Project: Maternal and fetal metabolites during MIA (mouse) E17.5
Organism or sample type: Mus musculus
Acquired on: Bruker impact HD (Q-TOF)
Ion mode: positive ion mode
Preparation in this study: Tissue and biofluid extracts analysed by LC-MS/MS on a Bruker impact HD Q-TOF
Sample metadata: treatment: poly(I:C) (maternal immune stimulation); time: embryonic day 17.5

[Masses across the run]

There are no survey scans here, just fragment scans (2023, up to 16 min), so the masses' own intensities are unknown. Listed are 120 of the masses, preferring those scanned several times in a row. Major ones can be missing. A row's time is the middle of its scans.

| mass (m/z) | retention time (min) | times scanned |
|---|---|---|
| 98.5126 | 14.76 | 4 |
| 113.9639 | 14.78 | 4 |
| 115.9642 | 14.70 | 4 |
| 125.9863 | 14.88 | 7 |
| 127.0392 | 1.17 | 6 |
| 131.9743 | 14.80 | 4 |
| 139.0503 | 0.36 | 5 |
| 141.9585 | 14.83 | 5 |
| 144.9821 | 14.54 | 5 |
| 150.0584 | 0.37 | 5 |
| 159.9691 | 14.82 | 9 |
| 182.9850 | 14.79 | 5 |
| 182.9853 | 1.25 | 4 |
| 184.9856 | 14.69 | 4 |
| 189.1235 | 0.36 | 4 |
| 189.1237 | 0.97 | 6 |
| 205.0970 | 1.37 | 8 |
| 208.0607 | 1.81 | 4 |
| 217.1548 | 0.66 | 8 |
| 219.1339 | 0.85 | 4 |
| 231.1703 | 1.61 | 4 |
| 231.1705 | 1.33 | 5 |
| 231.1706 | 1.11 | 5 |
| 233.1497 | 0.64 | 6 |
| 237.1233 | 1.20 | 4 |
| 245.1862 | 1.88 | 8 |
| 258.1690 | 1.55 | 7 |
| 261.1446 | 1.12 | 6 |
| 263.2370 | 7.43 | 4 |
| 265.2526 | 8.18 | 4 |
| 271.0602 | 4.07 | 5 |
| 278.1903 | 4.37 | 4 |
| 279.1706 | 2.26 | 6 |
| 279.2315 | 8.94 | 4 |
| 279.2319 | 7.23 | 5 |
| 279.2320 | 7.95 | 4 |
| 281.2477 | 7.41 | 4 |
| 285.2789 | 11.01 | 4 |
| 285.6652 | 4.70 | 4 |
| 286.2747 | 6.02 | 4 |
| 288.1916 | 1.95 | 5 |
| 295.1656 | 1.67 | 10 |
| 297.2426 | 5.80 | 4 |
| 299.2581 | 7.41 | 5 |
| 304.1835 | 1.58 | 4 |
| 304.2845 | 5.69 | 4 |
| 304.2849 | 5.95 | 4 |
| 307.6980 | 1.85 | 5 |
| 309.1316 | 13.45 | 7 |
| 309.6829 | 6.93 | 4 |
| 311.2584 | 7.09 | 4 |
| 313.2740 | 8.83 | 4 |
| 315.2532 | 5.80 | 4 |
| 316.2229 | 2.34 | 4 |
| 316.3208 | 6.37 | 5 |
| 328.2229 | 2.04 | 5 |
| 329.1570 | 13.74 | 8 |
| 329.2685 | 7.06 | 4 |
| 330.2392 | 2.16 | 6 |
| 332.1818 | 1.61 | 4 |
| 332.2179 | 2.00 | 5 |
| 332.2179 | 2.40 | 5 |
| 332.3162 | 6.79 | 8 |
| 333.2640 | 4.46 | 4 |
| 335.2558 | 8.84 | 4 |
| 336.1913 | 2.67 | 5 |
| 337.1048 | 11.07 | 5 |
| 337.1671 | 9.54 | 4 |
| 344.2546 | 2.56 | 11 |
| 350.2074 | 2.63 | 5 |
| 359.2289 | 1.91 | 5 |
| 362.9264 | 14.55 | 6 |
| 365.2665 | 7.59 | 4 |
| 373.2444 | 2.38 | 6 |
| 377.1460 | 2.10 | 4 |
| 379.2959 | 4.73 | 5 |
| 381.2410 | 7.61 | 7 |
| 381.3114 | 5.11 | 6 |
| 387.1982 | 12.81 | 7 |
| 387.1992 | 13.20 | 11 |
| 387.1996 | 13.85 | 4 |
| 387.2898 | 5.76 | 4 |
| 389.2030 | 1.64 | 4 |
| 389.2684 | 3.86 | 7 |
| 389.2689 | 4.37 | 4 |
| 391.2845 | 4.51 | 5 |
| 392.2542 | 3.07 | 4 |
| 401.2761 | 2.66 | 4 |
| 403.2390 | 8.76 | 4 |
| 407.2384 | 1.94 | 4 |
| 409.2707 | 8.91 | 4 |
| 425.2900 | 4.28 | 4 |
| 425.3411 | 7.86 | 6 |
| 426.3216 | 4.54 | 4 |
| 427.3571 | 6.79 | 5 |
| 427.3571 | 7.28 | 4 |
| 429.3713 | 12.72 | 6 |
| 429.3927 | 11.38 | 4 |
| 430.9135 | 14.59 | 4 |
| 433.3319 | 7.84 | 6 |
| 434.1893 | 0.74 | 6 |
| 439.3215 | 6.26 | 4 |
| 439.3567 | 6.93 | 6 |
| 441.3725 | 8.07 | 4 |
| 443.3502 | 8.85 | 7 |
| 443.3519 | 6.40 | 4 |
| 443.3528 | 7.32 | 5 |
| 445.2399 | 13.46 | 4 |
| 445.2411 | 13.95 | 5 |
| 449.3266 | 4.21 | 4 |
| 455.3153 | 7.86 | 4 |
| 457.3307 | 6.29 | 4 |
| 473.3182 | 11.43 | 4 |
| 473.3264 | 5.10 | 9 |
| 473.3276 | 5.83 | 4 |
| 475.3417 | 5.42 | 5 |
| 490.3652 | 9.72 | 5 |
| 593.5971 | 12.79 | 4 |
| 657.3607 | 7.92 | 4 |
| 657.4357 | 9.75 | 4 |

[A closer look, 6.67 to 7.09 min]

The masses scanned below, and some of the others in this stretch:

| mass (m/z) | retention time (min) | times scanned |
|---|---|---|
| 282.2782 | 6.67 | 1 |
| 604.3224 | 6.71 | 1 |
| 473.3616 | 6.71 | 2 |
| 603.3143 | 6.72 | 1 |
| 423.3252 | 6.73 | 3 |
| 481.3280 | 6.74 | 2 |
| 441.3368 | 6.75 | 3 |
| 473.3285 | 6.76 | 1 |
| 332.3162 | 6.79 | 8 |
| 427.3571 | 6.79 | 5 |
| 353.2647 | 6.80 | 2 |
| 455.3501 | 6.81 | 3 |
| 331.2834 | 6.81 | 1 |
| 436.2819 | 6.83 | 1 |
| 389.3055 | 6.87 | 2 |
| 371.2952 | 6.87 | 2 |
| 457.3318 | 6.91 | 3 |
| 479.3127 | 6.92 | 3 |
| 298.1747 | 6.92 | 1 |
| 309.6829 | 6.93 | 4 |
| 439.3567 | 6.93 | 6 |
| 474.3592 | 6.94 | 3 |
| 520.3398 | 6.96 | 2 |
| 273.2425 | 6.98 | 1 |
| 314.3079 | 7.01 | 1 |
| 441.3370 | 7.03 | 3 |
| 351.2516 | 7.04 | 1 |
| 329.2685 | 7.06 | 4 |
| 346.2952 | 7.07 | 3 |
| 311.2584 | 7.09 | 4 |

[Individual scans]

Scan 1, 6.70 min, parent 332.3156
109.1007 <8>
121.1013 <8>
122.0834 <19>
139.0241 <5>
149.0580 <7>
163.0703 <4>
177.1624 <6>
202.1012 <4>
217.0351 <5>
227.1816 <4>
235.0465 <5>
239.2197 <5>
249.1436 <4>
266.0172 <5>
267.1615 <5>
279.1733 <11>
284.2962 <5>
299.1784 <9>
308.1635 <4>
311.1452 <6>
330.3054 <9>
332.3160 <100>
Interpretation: Best ion formula, uncertain: C19H42NO3+. This scan alone may not settle the call.

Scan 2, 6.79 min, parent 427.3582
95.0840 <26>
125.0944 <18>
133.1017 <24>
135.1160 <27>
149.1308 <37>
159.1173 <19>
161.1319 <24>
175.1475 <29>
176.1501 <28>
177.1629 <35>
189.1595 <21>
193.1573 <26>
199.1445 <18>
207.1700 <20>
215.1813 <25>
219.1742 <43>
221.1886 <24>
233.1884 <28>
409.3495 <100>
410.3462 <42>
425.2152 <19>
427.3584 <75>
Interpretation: The ion is C29H47O2+. Confidence 0.97.
Fragment ions: m/z 133.1017 C10H13+; m/z 135.1160 C10H15+; m/z 159.1173 C12H15+; m/z 161.1319 C12H17+; m/z 175.1475 C13H19+; m/z 177.1629 C13H21+; m/z 193.1573 C13H21O+; m/z 215.1813 C16H23+; m/z 219.1742 C15H23O+; m/z 221.1886 C15H25O+; m/z 233.1884 C16H25O+ loss of C13H22O; m/z 409.3495 C29H45O+ loss of H2O; m/z 427.3584 C29H47O2+ precursor

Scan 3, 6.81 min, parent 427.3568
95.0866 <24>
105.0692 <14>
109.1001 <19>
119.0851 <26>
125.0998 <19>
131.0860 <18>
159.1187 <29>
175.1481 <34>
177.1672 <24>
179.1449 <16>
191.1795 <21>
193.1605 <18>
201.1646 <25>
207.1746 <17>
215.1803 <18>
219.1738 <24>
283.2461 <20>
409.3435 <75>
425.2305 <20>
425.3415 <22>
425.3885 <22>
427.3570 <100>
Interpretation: The ion is C29H47O2+.

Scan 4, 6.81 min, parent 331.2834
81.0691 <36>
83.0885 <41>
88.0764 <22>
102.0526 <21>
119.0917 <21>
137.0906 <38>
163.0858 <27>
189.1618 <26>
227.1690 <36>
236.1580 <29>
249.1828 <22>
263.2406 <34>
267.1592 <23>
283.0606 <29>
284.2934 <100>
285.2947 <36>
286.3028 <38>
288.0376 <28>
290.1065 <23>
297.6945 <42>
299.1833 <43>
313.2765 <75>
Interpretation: Best ion formula, uncertain: C19H39O4+. Much of the strong signal is not assigned to this ion.

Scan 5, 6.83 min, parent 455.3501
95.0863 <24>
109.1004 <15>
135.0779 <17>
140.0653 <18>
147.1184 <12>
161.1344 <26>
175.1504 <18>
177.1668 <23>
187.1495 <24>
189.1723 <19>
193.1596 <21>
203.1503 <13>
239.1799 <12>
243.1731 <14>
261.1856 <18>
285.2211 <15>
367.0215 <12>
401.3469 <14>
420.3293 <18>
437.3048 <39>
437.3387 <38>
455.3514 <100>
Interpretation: Best ion formula, uncertain: C30H47O3+.

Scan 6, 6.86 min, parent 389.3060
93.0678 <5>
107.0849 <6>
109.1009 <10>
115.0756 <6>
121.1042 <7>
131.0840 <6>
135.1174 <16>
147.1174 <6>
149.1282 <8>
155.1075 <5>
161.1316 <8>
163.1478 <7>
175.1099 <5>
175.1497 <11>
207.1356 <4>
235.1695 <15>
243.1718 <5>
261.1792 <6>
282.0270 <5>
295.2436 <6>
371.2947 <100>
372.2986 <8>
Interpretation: The ion is C25H41O3+. Confidence 1.00. Class: Steroids and steroid derivatives.
Fragment ions: m/z 107.0849 C8H11+; m/z 109.1009 C8H13+; m/z 115.0756 C6H11O2+; m/z 135.1174 C10H15+; m/z 147.1174 C11H15+; m/z 155.1075 C9H15O2+; m/z 161.1316 C12H17+; m/z 163.1478 C12H19+; m/z 175.1497 C13H19+; m/z 235.1695 C15H23O2+ loss of C10H18O; m/z 295.2436 C22H31+; m/z 371.2947 C25H39O2+ loss of H2O

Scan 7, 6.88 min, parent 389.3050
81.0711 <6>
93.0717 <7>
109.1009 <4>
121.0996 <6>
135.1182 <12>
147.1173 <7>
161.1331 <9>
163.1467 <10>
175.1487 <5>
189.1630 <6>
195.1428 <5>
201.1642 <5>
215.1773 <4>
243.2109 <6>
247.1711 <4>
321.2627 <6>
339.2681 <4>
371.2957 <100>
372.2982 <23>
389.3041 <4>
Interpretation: The ion is C25H41O3+. Confidence 1.00. Class: Steroids and steroid derivatives.
Fragment ions: m/z 81.0711 C6H9+; m/z 109.1009 C8H13+; m/z 135.1182 C10H15+; m/z 147.1173 C11H15+; m/z 161.1331 C12H17+; m/z 175.1487 C13H19+; m/z 189.1630 C14H21+; m/z 201.1642 C15H21+ loss of C10H20O3; m/z 243.2109 C18H27+ loss of C7H14O3; m/z 247.1711 C16H23O2+ loss of C9H18O; m/z 339.2681 C24H35O+; m/z 371.2957 C25H39O2+ loss of H2O; m/z 389.3041 C25H41O3+ precursor

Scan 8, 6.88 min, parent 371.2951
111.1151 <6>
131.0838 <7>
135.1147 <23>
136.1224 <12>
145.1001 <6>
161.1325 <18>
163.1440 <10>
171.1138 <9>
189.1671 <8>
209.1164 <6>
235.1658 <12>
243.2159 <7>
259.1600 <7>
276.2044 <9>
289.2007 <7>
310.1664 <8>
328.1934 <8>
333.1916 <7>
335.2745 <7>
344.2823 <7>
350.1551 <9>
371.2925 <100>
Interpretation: The ion is C25H39O2+. This scan alone may not settle the call.

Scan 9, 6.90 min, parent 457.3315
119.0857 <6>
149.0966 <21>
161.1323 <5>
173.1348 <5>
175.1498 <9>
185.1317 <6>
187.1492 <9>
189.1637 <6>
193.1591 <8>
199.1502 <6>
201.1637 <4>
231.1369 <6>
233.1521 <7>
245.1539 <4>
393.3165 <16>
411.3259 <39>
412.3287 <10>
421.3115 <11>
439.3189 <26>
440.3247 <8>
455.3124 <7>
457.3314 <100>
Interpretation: The ion is C29H45O4+. Confidence 1.00.
Fragment ions: m/z 119.0857 C9H11+; m/z 149.0966 C10H13O+; m/z 161.1323 C12H17+; m/z 175.1498 C13H19+; m/z 185.1317 C14H17+; m/z 187.1492 C14H19+; m/z 189.1637 C14H21+; m/z 193.1591 C13H21O+; m/z 201.1637 C15H21+; m/z 231.1369 C15H19O2+; m/z 233.1521 C15H21O2+; m/z 245.1539 C16H21O2+; m/z 393.3165 C28H41O+ loss of CH2O2 + H2O; m/z 411.3259 C28H43O2+ loss of CH2O2; m/z 421.3115 C29H41O2+ loss of 2 H2O; m/z 439.3189 C29H43O3+ loss of H2O; m/z 457.3314 C29H45O4+ precursor

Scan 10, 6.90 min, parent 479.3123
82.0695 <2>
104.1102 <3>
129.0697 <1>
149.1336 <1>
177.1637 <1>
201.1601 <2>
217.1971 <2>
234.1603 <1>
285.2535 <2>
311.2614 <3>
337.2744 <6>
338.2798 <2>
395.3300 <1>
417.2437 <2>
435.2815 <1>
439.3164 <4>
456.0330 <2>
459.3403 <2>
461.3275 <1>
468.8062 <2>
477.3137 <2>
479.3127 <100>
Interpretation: Best ion formula, uncertain: C29H44NaO4+. This ion alone may not settle the call.

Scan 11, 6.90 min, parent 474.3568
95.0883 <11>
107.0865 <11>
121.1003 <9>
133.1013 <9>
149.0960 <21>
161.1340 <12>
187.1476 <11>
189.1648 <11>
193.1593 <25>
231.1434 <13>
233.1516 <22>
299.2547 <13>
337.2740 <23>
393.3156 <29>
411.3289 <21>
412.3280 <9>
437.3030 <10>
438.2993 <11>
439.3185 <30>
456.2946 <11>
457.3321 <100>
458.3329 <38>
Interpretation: The ion is C29H48NO4+. Confidence 0.92.
Fragment ions: m/z 107.0865 C8H11+; m/z 121.1003 C9H13+; m/z 133.1013 C10H13+; m/z 149.0960 C10H13O+; m/z 161.1340 C12H17+; m/z 187.1476 C14H19+; m/z 189.1648 C14H21+; m/z 193.1593 C13H21O+; m/z 337.2740 C21H37O3+ loss of C8H11NO; m/z 393.3156 C28H41O+; m/z 411.3289 C28H43O2+ loss of CH5NO2; m/z 439.3185 C29H43O3+ loss of H2O + NH3; m/z 457.3321 C29H45O4+ loss of NH3

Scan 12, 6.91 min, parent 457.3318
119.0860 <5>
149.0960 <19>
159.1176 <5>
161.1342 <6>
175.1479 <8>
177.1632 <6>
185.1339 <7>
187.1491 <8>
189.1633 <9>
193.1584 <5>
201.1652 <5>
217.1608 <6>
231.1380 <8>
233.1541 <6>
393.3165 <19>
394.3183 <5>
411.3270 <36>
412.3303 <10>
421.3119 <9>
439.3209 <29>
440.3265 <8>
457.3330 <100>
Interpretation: The ion is C29H45O4+. Confidence 1.00.
Fragment ions: m/z 119.0860 C9H11+; m/z 149.0960 C10H13O+; m/z 159.1176 C12H15+; m/z 175.1479 C13H19+; m/z 177.1632 C13H21+; m/z 185.1339 C14H17+; m/z 187.1491 C14H19+; m/z 189.1633 C14H21+; m/z 193.1584 C13H21O+; m/z 201.1652 C15H21+; m/z 217.1608 C15H21O+; m/z 231.1380 C15H19O2+; m/z 233.1541 C15H21O2+; m/z 393.3165 C28H41O+ loss of CH2O2 + H2O; m/z 411.3270 C28H43O2+ loss of CH2O2; m/z 421.3119 C29H41O2+ loss of 2 H2O; m/z 439.3209 C29H43O3+ loss of H2O; m/z 457.3330 C29H45O4+ precursor

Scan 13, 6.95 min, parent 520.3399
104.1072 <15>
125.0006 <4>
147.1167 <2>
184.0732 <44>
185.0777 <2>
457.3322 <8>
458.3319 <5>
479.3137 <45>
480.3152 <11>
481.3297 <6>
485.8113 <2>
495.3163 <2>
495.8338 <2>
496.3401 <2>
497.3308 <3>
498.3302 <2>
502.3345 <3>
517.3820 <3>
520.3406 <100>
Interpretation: Fragments are those of a lysophosphatidylcholine. Mass fits LPC 18:2, C26H50NO7P, as [M+H]+.
Fragment ions: m/z 104.1072 C5H14NO+; m/z 125.0006 C2H6O4P+; m/z 147.1167 C11H15+; m/z 184.0732 C5H15NO4P+; m/z 479.3137 C24H48O7P+ loss of C2H3N; m/z 481.3297 C24H50O7P+ loss of C2HN; m/z 520.3406 C26H51NO7P+ precursor

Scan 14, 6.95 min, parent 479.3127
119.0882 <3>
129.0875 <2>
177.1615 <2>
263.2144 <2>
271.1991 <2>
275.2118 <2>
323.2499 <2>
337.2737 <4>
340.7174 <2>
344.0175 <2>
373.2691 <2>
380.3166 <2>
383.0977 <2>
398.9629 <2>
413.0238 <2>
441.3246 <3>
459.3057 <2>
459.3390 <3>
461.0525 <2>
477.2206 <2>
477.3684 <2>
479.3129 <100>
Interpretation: Best ion formula, uncertain: C29H44NaO4+. This ion alone may not settle the call.

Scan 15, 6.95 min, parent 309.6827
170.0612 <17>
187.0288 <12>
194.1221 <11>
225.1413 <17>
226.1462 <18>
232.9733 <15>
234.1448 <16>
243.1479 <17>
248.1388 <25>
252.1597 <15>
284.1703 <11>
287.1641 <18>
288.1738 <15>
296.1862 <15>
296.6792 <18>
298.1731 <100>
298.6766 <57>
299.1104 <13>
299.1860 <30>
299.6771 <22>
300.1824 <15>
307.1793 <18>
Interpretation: Unknown.

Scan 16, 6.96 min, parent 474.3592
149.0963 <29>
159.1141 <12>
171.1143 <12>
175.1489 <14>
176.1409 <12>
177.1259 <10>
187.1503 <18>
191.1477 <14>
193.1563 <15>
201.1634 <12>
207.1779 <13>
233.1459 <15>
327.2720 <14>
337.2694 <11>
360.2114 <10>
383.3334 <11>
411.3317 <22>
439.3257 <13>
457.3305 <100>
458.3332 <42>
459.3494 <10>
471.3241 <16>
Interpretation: Best ion formula, uncertain: C29H48NO4+.

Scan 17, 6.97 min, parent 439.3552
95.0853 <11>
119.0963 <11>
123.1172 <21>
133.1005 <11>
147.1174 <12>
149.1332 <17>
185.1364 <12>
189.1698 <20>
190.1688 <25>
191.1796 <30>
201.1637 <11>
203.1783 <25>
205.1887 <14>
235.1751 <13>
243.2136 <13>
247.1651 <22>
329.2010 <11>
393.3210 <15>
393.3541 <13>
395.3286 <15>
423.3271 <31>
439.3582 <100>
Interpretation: The ion is C30H47O2+.

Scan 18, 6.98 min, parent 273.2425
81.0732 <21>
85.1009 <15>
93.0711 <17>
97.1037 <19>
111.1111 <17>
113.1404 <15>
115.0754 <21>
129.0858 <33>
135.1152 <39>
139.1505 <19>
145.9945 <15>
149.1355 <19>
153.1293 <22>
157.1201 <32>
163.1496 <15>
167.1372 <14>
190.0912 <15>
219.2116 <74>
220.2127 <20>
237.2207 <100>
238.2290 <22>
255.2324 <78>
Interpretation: The ion is C16H33O3+.

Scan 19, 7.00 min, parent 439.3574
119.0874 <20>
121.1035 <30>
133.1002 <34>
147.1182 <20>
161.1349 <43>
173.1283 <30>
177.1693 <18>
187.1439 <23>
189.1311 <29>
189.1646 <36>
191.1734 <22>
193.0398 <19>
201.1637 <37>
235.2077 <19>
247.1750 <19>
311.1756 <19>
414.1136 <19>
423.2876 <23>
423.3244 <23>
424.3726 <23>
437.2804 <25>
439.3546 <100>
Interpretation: Best ion formula, uncertain: C30H47O2+. Much of the strong signal is not assigned to this ion.

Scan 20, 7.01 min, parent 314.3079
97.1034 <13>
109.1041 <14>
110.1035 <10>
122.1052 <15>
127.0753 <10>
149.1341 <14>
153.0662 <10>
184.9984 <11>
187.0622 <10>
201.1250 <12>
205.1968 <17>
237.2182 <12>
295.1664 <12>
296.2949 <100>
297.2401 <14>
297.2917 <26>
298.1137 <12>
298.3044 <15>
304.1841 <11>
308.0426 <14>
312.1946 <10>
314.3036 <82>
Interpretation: Best ion formula, uncertain: C19H40NO2+. This scan alone may not settle the call.

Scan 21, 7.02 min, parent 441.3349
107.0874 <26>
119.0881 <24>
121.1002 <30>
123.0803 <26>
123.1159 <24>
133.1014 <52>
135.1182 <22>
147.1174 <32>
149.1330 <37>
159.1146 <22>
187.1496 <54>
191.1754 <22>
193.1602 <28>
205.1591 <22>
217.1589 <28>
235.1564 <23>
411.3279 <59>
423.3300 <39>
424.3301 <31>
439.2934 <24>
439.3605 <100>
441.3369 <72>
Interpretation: Best ion formula, uncertain: C29H45O3+.

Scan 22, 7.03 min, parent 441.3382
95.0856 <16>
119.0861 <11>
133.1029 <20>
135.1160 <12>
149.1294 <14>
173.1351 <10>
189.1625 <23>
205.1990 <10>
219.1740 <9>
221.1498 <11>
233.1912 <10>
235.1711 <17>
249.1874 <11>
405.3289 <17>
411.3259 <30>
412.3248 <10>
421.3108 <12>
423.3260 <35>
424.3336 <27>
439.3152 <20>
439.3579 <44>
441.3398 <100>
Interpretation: Best ion formula, uncertain: C29H45O3+.

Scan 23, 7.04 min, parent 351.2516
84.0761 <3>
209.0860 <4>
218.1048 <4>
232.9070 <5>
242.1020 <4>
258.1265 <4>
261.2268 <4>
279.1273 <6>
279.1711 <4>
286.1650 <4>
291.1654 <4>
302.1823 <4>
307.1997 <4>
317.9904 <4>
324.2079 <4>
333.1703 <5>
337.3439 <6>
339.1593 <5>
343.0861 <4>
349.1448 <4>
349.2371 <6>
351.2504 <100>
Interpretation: Best ion formula, uncertain: C21H35O4+. This scan alone may not settle the call.

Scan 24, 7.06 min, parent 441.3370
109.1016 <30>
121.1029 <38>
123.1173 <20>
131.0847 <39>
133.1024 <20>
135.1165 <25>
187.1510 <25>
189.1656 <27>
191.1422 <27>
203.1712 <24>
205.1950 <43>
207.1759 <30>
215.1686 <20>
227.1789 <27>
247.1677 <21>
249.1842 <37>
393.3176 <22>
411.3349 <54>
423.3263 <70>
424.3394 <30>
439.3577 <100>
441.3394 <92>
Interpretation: Best ion formula, uncertain: C29H45O3+. Confidence 0.84.
Chance of each structure for C29H44O3 [M+H]+: Pfaffic acid, CC12CCC3(C(=O)O)C(C1)C1=CCC4C5(C)CCC(O)C(C)(C)C5CCC4(C)C1(C)CC23, p=14%; not listed, p=86%
Fragment ions: m/z 109.1016 C8H13+; m/z 123.1173 C9H15+; m/z 131.0847 C10H11+; m/z 133.1024 C10H13+; m/z 135.1165 C10H15+; m/z 189.1656 C14H21+; m/z 191.1422 C13H19O+; m/z 205.1950 C15H25+; m/z 207.1759 C14H23O+; m/z 227.1789 C17H23+; m/z 247.1677 C16H23O2+ loss of C13H22O; m/z 249.1842 C16H25O2+ loss of C13H20O; m/z 393.3176 C28H41O+ loss of CH4O2; m/z 423.3263 C29H43O2+ loss of H2O; m/z 441.3394 C29H45O3+ precursor

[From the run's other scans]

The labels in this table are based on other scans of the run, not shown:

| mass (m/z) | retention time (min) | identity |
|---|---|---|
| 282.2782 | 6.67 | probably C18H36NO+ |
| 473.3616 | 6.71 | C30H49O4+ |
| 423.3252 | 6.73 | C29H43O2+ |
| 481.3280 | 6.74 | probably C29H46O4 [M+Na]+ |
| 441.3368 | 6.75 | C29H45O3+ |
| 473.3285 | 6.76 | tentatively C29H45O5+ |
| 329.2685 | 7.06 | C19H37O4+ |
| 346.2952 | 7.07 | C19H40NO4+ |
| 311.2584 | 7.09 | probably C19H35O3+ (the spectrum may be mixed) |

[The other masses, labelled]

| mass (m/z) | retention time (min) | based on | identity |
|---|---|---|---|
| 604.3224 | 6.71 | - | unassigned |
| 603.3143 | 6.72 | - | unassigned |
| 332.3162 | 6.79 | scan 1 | tentatively C19H42NO3+ |
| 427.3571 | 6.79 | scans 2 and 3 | C29H47O2+ |
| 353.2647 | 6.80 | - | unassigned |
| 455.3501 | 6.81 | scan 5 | tentatively C30H47O3+ |
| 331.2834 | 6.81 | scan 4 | tentatively C19H39O4+ (the spectrum may be mixed) |
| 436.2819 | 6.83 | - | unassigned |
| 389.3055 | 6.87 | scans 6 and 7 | C25H41O3+ |
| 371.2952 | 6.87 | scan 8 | probably C25H39O2+ |
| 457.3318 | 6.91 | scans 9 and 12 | C29H45O4+ |
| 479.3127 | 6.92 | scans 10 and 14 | tentatively C29H44NaO4+ |
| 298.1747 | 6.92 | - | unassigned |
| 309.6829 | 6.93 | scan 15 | unassigned |
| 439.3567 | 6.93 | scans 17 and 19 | probably C30H47O2+ |
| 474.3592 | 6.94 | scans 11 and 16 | C29H48NO4+ |
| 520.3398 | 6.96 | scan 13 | LPC 18:2, C26H50NO7P [M+H]+ |
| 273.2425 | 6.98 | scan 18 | probably C16H33O3+ |
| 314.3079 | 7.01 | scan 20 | tentatively C19H40NO2+ |
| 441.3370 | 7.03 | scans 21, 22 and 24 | tentatively C29H45O3+ |
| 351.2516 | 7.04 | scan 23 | tentatively C21H35O4+ |